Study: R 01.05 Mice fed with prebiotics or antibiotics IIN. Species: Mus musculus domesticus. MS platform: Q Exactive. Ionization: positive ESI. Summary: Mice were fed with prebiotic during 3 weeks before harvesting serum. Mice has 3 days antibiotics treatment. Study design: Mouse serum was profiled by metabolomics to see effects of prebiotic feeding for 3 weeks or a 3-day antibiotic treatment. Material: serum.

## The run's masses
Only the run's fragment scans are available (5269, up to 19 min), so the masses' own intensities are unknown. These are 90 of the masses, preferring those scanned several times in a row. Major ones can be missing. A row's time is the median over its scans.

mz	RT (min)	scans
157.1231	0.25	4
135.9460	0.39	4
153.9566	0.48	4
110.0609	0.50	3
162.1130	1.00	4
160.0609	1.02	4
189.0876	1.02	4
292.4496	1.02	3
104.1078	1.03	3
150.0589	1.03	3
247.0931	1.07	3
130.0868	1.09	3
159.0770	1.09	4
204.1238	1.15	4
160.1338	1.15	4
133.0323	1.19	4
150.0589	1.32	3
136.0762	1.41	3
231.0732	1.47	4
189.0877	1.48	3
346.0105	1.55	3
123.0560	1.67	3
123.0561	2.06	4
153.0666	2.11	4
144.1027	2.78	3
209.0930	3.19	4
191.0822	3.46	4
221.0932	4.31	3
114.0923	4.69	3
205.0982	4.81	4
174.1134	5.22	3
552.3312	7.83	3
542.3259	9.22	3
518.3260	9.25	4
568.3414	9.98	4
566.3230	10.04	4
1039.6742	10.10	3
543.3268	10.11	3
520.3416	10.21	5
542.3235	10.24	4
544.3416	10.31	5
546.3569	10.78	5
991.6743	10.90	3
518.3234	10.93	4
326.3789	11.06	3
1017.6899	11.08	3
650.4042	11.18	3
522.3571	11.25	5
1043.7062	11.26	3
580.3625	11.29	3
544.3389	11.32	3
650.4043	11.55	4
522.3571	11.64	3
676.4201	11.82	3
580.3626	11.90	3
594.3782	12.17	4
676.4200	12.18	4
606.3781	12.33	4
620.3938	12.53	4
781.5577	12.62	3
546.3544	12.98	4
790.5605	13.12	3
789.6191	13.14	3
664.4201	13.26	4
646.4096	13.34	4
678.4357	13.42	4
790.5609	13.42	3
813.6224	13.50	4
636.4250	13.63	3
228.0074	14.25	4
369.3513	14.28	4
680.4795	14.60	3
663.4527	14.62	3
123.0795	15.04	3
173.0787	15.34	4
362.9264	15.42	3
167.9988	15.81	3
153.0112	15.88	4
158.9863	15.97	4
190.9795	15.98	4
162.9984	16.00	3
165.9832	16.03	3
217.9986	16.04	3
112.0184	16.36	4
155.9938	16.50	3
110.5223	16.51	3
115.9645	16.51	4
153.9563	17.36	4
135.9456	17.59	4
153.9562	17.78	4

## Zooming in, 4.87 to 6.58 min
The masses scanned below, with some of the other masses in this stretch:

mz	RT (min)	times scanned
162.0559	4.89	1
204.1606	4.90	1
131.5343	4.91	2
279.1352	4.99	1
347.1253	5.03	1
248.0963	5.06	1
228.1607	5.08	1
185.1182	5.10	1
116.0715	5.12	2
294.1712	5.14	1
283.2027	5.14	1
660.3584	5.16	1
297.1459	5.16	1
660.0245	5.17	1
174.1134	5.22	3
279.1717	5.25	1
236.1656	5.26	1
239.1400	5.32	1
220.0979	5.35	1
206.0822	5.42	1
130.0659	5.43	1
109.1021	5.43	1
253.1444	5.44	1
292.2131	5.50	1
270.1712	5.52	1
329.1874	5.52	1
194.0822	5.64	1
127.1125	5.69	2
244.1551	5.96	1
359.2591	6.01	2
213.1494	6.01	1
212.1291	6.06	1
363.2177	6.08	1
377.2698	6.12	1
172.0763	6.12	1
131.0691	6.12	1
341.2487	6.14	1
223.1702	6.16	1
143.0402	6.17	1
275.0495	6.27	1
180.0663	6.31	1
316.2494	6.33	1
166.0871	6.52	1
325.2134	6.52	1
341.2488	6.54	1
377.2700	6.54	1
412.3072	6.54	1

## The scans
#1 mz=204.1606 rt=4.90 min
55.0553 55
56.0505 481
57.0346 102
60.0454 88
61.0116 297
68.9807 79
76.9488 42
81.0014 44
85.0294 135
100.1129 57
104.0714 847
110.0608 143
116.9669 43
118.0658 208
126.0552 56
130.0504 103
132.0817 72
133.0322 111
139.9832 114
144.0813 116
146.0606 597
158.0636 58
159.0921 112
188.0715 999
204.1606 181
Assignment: Low-mass fragments fit 104.0714 C4H10NO2+, 100.1129 C6H14N+, 60.0454 C2H6NO+, 57.0346 C3H5O+, 56.0505 C3H6N+, 55.0553 C4H7+. Formula: undetermined. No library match.

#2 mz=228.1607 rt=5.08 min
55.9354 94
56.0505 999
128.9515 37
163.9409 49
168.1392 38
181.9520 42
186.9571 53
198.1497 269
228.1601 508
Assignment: Tentative composition C12H22NO3+. This ion alone may not settle the call.
Annotated peaks:
  228.1601 = C12H22NO3+ (precursor)
  198.1497 = C11H20NO2+ (loss of CH2O)
  56.0505 = C3H6N+

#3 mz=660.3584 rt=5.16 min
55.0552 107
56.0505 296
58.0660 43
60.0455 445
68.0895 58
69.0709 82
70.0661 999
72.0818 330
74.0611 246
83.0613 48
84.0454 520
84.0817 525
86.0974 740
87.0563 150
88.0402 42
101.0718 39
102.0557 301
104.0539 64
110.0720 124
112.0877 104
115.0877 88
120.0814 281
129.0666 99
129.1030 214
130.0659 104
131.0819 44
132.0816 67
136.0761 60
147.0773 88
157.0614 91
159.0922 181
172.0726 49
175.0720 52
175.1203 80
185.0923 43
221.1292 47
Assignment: Low-mass fragments fit 159.0922 C10H11N2+, 157.0614 C6H9N2O3+, 147.0773 C5H11N2O3+, 132.0816 C9H10N+, 130.0659 C9H8N+, 129.0666 C5H9N2O2+, 120.0814 C8H10N+, 115.0877 C5H11N2O+, 112.0877 C5H10N3+, 110.0720 C5H8N3+, 102.0557 C4H8NO2+, 87.0563 C3H7N2O+, 86.0974 C5H12N+, 84.0817 C5H10N+, 84.0454 C4H6NO+, 74.0611 C3H8NO+, 72.0818 C4H10N+, 70.0661 C4H8N+, 69.0709 C5H9+, 60.0455 C2H6NO+, 56.0505 C3H6N+, 55.0552 C4H7+. Formula: undetermined. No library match.

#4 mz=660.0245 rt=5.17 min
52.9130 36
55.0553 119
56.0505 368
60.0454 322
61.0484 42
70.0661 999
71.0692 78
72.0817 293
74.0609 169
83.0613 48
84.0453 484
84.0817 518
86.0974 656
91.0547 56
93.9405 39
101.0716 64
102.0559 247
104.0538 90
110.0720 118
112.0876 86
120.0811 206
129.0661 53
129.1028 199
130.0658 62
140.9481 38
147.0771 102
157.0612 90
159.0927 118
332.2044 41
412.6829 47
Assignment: Low-mass fragments fit 159.0927 C10H11N2+, 157.0612 C6H9N2O3+, 147.0771 C5H11N2O3+, 130.0658 C9H8N+, 129.0661 C5H9N2O2+, 120.0811 C8H10N+, 112.0876 C5H10N3+, 110.0720 C5H8N3+, 102.0559 C4H8NO2+, 101.0716 C4H9N2O+, 91.0547 C7H7+, 86.0974 C5H12N+, 84.0817 C5H10N+, 84.0453 C4H6NO+, 74.0609 C3H8NO+, 72.0817 C4H10N+, 70.0661 C4H8N+, 60.0454 C2H6NO+, 56.0505 C3H6N+, 55.0553 C4H7+. Formula: undetermined. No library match.

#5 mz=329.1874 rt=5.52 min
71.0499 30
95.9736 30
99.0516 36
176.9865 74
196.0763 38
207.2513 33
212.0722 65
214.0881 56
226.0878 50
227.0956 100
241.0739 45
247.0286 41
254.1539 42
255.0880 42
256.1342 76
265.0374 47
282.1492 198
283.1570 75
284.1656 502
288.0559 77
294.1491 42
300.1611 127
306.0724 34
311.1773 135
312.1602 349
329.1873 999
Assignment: Likely formula C19H24N2O3 ([M+H]+, ion C19H25N2O3+).
Annotated peaks:
  329.1873 = C19H25N2O3+ (precursor)
  311.1773 = C19H23N2O2+ (loss of H2O)
  300.1611 = C18H22NO3+ (loss of CH3N)
  284.1656 = C18H22NO2+ (loss of CH3NO)
  256.1342 = C16H18NO2+ (loss of C3H7NO)
  227.0956 = C14H13NO2+•
  226.0878 = C14H12NO2+
  214.0881 = C13H12NO2+
  212.0722 = C13H10NO2+
  196.0763 = C13H10NO+
  71.0499 = C4H7O+

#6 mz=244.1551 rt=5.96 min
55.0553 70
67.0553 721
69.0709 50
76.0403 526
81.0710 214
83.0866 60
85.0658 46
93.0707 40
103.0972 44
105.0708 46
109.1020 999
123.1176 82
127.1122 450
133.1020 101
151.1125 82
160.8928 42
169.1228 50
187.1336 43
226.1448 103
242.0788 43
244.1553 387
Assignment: Composition C12H22NO4+; not identified further.
Annotated peaks:
  244.1553 = C12H22NO4+ (precursor)
  226.1448 = C12H20NO3+ (loss of H2O)
  187.1336 = C10H19O3+ (loss of C2H3NO)
  169.1228 = C10H17O2+ (loss of C2H5NO2)
  151.1125 = C10H15O+ (loss of C2H7NO3)
  133.1020 = C10H13+
  127.1122 = C8H15O+
  123.1176 = C9H15+
  109.1020 = C8H13+
  105.0708 = C8H9+
  93.0707 = C7H9+
  85.0658 = C5H9O+
  83.0866 = C6H11+
  81.0710 = C6H9+
  76.0403 = C2H6NO2+
  69.0709 = C5H9+
  67.0553 = C5H7+
  55.0553 = C4H7+

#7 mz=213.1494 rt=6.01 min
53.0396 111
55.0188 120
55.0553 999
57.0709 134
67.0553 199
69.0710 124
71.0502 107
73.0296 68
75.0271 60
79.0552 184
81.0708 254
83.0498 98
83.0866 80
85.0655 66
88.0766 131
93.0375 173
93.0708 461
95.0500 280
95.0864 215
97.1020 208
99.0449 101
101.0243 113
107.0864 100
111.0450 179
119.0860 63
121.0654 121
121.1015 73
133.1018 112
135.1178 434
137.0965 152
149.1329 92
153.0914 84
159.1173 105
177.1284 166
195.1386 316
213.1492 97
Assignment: Composition C12H21O3+; not identified further.
Annotated peaks:
  213.1492 = C12H21O3+ (precursor)
  195.1386 = C12H19O2+ (loss of H2O)
  177.1284 = C12H17O+ (loss of 2 H2O)
  159.1173 = C12H15+ (loss of 3 H2O)
  153.0914 = C9H13O2+ (loss of C3H8O)
  149.1329 = C11H17+ (loss of CH2O2 + H2O)
  137.0965 = C9H13O+ (loss of C3H8O2)
  135.1178 = C10H15+ (loss of C2H6O3)
  133.1018 = C10H13+
  121.1015 = C9H13+ (loss of C3H8O3)
  119.0860 = C9H11+
  111.0450 = C6H7O2+
  107.0864 = C8H11+
  101.0243 = C4H5O3+
  99.0449 = C5H7O2+
  97.1020 = C7H13+
  95.0864 = C7H11+
  95.0500 = C6H7O+
  93.0708 = C7H9+
  85.0655 = C5H9O+
  83.0866 = C6H11+
  83.0498 = C5H7O+
  81.0708 = C6H9+
  79.0552 = C6H7+
  73.0296 = C3H5O2+
  71.0502 = C4H7O+
  69.0710 = C5H9+
  67.0553 = C5H7+
  57.0709 = C4H9+
  55.0553 = C4H7+
  55.0188 = C3H3O+
  53.0396 = C4H5+

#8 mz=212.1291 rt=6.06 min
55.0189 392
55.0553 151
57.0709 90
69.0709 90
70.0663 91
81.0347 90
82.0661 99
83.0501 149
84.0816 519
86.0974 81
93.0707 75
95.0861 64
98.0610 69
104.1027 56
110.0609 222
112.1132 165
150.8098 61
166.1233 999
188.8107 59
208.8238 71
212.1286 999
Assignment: Composition C11H18NO3+; not identified further.
Annotated peaks:
  212.1286 = C11H18NO3+ (precursor)
  166.1233 = C10H16NO+ (loss of CH2O2)
  112.1132 = C7H14N+
  110.0609 = C6H8NO+
  98.0610 = C5H8NO+
  95.0861 = C7H11+
  93.0707 = C7H9+
  86.0974 = C5H12N+
  84.0816 = C5H10N+
  83.0501 = C5H7O+
  82.0661 = C5H8N+
  81.0347 = C5H5O+
  70.0663 = C4H8N+
  69.0709 = C5H9+
  57.0709 = C4H9+
  55.0553 = C4H7+
  55.0189 = C3H3O+
Chance of each structure for C11H17NO3 [M+H]+:
  3-methyl-2-(pent-4-ynoylamino)pentanoic acid, C#CCCC(=O)NC(C(=O)O)C(C)CC, p=0.50
  4-methyl-2-(pent-4-ynoylamino)pentanoic acid, C#CCCC(=O)NC(CC(C)C)C(=O)O, p=0.28
  something else, p=0.22

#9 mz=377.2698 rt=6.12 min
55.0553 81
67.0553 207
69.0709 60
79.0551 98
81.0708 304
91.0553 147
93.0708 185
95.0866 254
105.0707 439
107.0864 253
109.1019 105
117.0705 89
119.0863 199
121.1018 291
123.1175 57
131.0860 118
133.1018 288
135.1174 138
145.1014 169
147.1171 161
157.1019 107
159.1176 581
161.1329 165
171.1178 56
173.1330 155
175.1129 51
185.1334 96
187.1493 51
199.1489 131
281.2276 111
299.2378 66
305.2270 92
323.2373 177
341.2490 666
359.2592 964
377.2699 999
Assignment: Level 3: related to the [M+H-H2O]+ ion of Deoxycholic acid, CC(CCC(=O)O)C1CCC2C3CCC4CC(O)CCC4(C)C3CC(O)C12C, with +O -CH2 (+1.9793 Da). Ion formula C23H37O4+. The formula is firmer than the structure.
Annotated peaks:
  377.2699 = C23H37O4+ (precursor)
  359.2592 = C23H35O3+ (loss of H2O)
  341.2490 = C23H33O2+ (loss of 2 H2O)
  187.1493 = C14H19+
  185.1334 = C14H17+
  175.1129 = C12H15O+
  173.1330 = C13H17+
  171.1178 = C13H15+
  161.1329 = C12H17+
  159.1176 = C12H15+
  157.1019 = C12H13+
  147.1171 = C11H15+
  145.1014 = C11H13+
  135.1174 = C10H15+
  133.1018 = C10H13+
  131.0860 = C10H11+
  123.1175 = C9H15+
  121.1018 = C9H13+
  119.0863 = C9H11+
  109.1019 = C8H13+
  107.0864 = C8H11+
  105.0707 = C8H9+
  95.0866 = C7H11+
  93.0708 = C7H9+
  91.0553 = C7H7+
  81.0708 = C6H9+
  79.0551 = C6H7+
  69.0709 = C5H9+
  67.0553 = C5H7+
  55.0553 = C4H7+

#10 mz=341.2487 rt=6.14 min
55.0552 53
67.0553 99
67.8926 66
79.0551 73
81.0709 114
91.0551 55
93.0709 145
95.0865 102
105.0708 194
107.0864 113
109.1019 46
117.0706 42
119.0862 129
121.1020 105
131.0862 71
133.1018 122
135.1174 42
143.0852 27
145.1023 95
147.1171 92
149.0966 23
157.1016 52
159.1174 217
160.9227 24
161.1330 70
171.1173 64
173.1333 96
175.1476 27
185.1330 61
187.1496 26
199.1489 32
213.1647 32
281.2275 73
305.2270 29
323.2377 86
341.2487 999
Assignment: Composition C23H33O2+; not identified further. Class: Steroids and steroid derivatives.
Annotated peaks:
  341.2487 = C23H33O2+ (precursor)
  281.2275 = C21H29+ (loss of C2H4O2)
  213.1647 = C16H21+
  199.1489 = C15H19+
  187.1496 = C14H19+
  185.1330 = C14H17+
  173.1333 = C13H17+
  171.1173 = C13H15+
  161.1330 = C12H17+
  159.1174 = C12H15+
  157.1016 = C12H13+
  149.0966 = C10H13O+
  147.1171 = C11H15+
  145.1023 = C11H13+
  135.1174 = C10H15+
  133.1018 = C10H13+
  131.0862 = C10H11+
  121.1020 = C9H13+
  119.0862 = C9H11+
  117.0706 = C9H9+
  109.1019 = C8H13+
  107.0864 = C8H11+
  105.0708 = C8H9+
  95.0865 = C7H11+
  93.0709 = C7H9+
  91.0551 = C7H7+
  81.0709 = C6H9+
  79.0551 = C6H7+
  67.0553 = C5H7+
  55.0552 = C4H7+

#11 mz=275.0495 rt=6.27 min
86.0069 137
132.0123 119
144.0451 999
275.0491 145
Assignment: Likely formula C13H10N2O3S ([M+H]+, ion C13H11N2O3S+).
Annotated peaks:
  275.0491 = C13H11N2O3S+ (precursor)
  144.0451 = C9H6NO+
  132.0123 = C4H6NO2S+
  86.0069 = C3H4NS+
Chance of each structure for C13H10N2O3S [M+H]+:
  Indolokine A4, O=C(C1=NC(C(=O)O)CS1)c1c[nH]c2ccccc12, p=0.49
  something else, p=0.51

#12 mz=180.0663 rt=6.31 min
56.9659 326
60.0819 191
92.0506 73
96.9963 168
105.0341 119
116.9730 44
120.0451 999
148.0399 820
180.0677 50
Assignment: Likely formula C9H9NO3 ([M+H]+, ion C9H10NO3+).
Annotated peaks:
  180.0677 = C9H10NO3+ (precursor)
  148.0399 = C8H6NO2+ (loss of CH4O)
  120.0451 = C7H6NO+ (loss of C2H4O2)
  105.0341 = C7H5O+ (loss of C2H5NO2)
  92.0506 = C6H6N+ (loss of C3H4O3)
Chance of each structure for C9H9NO3 [M+H]+:
  Methyl N-formylanthranilate, COC(=O)c1ccccc1NC=O, p=0.41
  N-Acetylanthranilic acid, CC(=O)Nc1ccccc1C(=O)O, p=0.13
  2-methoxy-4H-1,4-benzoxazin-3-one, COC1Oc2ccccc2NC1=O, p=0.04
  something else, p=0.42

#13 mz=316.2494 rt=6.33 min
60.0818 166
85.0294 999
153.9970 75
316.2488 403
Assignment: Composition C17H34NO4+; not identified further.
Annotated peaks:
  316.2488 = C17H34NO4+ (precursor)
  85.0294 = C4H5O2+
  60.0818 = C3H10N+

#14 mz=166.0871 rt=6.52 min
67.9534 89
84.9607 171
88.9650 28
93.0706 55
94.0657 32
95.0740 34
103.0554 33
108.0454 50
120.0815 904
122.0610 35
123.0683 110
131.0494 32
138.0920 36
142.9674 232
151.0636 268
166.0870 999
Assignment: Likely formula C9H11NO2 ([M+H]+, ion C9H12NO2+).
Annotated peaks:
  166.0870 = C9H12NO2+ (precursor)
  151.0636 = C8H9NO2+•
  123.0683 = C7H9NO+•
  120.0815 = C8H10N+ (loss of CH2O2)
  108.0454 = C6H6NO+ (loss of C3H6O)
  93.0706 = C7H9+ (loss of C2H3NO2)

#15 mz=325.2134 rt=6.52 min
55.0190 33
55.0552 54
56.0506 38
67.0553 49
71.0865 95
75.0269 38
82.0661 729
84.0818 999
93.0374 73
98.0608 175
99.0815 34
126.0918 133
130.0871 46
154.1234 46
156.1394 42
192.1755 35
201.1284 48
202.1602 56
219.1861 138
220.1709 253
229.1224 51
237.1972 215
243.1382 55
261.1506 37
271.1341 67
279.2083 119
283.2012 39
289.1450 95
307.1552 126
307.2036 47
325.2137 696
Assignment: Composition C17H29N2O4+; not identified further.
Annotated peaks:
  325.2137 = C17H29N2O4+ (precursor)
  307.2036 = C17H27N2O3+ (loss of H2O)
  279.2083 = C16H27N2O2+ (loss of CH2O2)
  237.1972 = C14H25N2O+ (loss of C3H4O3)
  220.1709 = C14H22NO+
  202.1602 = C14H20N+
  201.1284 = C14H17O+
  156.1394 = C9H18NO+
  154.1234 = C9H16NO+
  130.0871 = C6H12NO2+
  126.0918 = C7H12NO+
  98.0608 = C5H8NO+
  84.0818 = C5H10N+
  82.0661 = C5H8N+
  71.0865 = C5H11+
  67.0553 = C5H7+
  55.0552 = C4H7+

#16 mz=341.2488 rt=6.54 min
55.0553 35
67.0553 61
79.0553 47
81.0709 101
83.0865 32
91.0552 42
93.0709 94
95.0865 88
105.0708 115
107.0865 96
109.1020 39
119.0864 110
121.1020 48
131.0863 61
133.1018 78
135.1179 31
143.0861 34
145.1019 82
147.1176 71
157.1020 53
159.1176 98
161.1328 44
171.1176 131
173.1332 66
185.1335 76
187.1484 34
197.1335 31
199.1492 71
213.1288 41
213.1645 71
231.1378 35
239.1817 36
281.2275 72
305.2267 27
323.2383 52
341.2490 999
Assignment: Composition C23H33O2+; not identified further.
Annotated peaks:
  341.2490 = C23H33O2+ (precursor)
  323.2383 = C23H31O+ (loss of H2O)
  281.2275 = C21H29+ (loss of C2H4O2)
  239.1817 = C18H23+
  213.1645 = C16H21+
  213.1288 = C15H17O+
  199.1492 = C15H19+
  197.1335 = C15H17+
  185.1335 = C14H17+
  173.1332 = C13H17+
  171.1176 = C13H15+
  161.1328 = C12H17+
  159.1176 = C12H15+
  157.1020 = C12H13+
  147.1176 = C11H15+
  145.1019 = C11H13+
  143.0861 = C11H11+
  135.1179 = C10H15+
  133.1018 = C10H13+
  131.0863 = C10H11+
  121.1020 = C9H13+
  119.0864 = C9H11+
  109.1020 = C8H13+
  107.0865 = C8H11+
  105.0708 = C8H9+
  95.0865 = C7H11+
  93.0709 = C7H9+
  91.0552 = C7H7+
  83.0865 = C6H11+
  81.0709 = C6H9+
  79.0553 = C6H7+
  67.0553 = C5H7+
  55.0553 = C4H7+

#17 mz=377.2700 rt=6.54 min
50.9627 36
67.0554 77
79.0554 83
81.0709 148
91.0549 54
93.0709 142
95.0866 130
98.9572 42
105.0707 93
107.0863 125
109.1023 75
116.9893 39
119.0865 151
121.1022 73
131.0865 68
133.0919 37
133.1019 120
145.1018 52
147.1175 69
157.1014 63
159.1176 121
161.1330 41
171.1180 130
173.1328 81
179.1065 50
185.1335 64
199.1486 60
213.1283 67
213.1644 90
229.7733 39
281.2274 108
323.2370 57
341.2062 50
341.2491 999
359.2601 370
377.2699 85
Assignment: Composition C23H37O4+; not identified further. Class: Steroids and steroid derivatives.
Annotated peaks:
  377.2699 = C23H37O4+ (precursor)
  359.2601 = C23H35O3+ (loss of H2O)
  341.2491 = C23H33O2+ (loss of 2 H2O)
  281.2274 = C21H29+
  185.1335 = C14H17+
  171.1180 = C13H15+
  161.1330 = C12H17+
  159.1176 = C12H15+
  157.1014 = C12H13+
  147.1175 = C11H15+
  145.1018 = C11H13+
  133.1019 = C10H13+
  131.0865 = C10H11+
  121.1022 = C9H13+
  119.0865 = C9H11+
  109.1023 = C8H13+
  107.0863 = C8H11+
  105.0707 = C8H9+
  95.0866 = C7H11+
  93.0709 = C7H9+
  91.0549 = C7H7+
  81.0709 = C6H9+
  79.0554 = C6H7+
  67.0554 = C5H7+

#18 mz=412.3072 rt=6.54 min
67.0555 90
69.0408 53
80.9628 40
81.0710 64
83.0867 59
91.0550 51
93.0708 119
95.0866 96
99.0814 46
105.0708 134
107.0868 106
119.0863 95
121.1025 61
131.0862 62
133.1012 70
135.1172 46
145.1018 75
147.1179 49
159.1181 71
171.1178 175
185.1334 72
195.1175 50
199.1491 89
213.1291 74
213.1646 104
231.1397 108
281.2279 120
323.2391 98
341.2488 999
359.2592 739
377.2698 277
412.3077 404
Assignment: [M+NH4]+ of C23H38O5; best candidate, uncertain: Norcholic acid, CC(CC(=O)O)C1CCC2C3C(O)CC4CC(O)CCC4(C)C3CC(O)C12C. Class: Steroids and steroid derivatives.
Annotated peaks:
  412.3077 = C23H42NO5+ (precursor)
  377.2698 = C23H37O4+ (loss of H2O + NH3)
  359.2592 = C23H35O3+ (loss of 2 H2O + NH3)
  341.2488 = C23H33O2+
  323.2391 = C23H31O+
  281.2279 = C21H29+
  213.1646 = C16H21+
  213.1291 = C15H17O+
  199.1491 = C15H19+
  195.1175 = C15H15+
  185.1334 = C14H17+
  171.1178 = C13H15+
  159.1181 = C12H15+
  147.1179 = C11H15+
  145.1018 = C11H13+
  135.1172 = C10H15+
  131.0862 = C10H11+
  121.1025 = C9H13+
  119.0863 = C9H11+
  107.0868 = C8H11+
  105.0708 = C8H9+
  99.0814 = C6H11O+
  95.0866 = C7H11+
  93.0708 = C7H9+
  91.0550 = C7H7+
  83.0867 = C6H11+
  81.0710 = C6H9+
  67.0555 = C5H7+
Chance of each structure for C23H38O5 [M+NH4]+:
  Norcholic acid, CC(CC(=O)O)C1CCC2C3C(O)CC4CC(O)CCC4(C)C3CC(O)C12C, p=0.52
  CC(CCC(=O)O)C1CCC2C1C(O)CC1C2C(O)CC2CC(O)CCC21C, p=0.08
  CC(CCC(=O)O)C1CCC2C3C(O)CC4CC(O)CCC4C3CC(O)C12C, p=0.05
  Noravicholic acid, CC(CC(=O)O)C1C(O)CC2C3C(O)CC4CC(O)CCC4(C)C3CCC21C, p=0.04
  CC(CCC(=O)O)C1C(O)CC2C1CCC1C2C(O)CC2CC(O)CCC21C, p=0.04
  something else, p=0.27

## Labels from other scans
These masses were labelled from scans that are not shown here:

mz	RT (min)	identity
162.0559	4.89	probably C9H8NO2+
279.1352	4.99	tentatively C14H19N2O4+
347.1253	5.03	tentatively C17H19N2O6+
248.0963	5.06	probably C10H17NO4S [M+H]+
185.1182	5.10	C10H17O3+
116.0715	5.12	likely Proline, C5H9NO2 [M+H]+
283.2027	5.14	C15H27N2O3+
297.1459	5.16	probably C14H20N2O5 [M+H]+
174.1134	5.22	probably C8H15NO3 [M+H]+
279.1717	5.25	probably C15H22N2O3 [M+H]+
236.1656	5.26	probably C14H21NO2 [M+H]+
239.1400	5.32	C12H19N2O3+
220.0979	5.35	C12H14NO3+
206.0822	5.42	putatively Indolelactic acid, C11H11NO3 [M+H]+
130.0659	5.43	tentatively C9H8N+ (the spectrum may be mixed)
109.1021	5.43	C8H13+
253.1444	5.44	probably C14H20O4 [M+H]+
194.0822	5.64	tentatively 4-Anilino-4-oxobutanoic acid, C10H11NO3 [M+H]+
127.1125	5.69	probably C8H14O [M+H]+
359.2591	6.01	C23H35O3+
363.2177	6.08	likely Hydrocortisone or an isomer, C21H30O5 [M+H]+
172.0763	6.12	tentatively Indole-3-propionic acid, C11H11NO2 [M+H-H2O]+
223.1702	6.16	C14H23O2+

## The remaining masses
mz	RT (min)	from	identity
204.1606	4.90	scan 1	not assigned
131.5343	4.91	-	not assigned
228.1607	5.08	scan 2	tentatively C12H22NO3+
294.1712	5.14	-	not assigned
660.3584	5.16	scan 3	not assigned
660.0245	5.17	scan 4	not assigned
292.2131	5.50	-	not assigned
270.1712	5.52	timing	probably [M+NH4]+ of the molecule that gives 253.1444 (C14H20O4)
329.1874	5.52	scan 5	probably C19H24N2O3 [M+H]+
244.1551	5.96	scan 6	C12H22NO4+
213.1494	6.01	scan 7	C12H21O3+
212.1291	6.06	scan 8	C11H18NO3+
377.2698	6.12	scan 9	C23H37O4+
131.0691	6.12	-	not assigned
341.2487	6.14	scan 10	C23H33O2+
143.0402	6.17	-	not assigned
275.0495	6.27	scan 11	probably C13H10N2O3S [M+H]+
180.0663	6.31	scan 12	probably C9H9NO3 [M+H]+
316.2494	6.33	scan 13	C17H34NO4+
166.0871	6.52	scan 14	probably C9H11NO2 [M+H]+
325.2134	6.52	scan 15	C17H29N2O4+
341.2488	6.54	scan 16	C23H33O2+
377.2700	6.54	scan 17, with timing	probably [M+H-H2O]+ of the molecule that gives 412.3072 (tentatively Norcholic acid)
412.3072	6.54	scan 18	tentatively Norcholic acid, C23H38O5 [M+NH4]+

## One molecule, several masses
- At 5.44 min, 2 masses probably come from one molecule, C14H20O4: 253.1444 [M+H]+ and 270.1712 [M+NH4]+.
- At 6.54 min, 2 masses probably come from one molecule, tentatively Norcholic acid (C23H38O5): 412.3072 [M+NH4]+ and 377.2700 [M+H-H2O]+.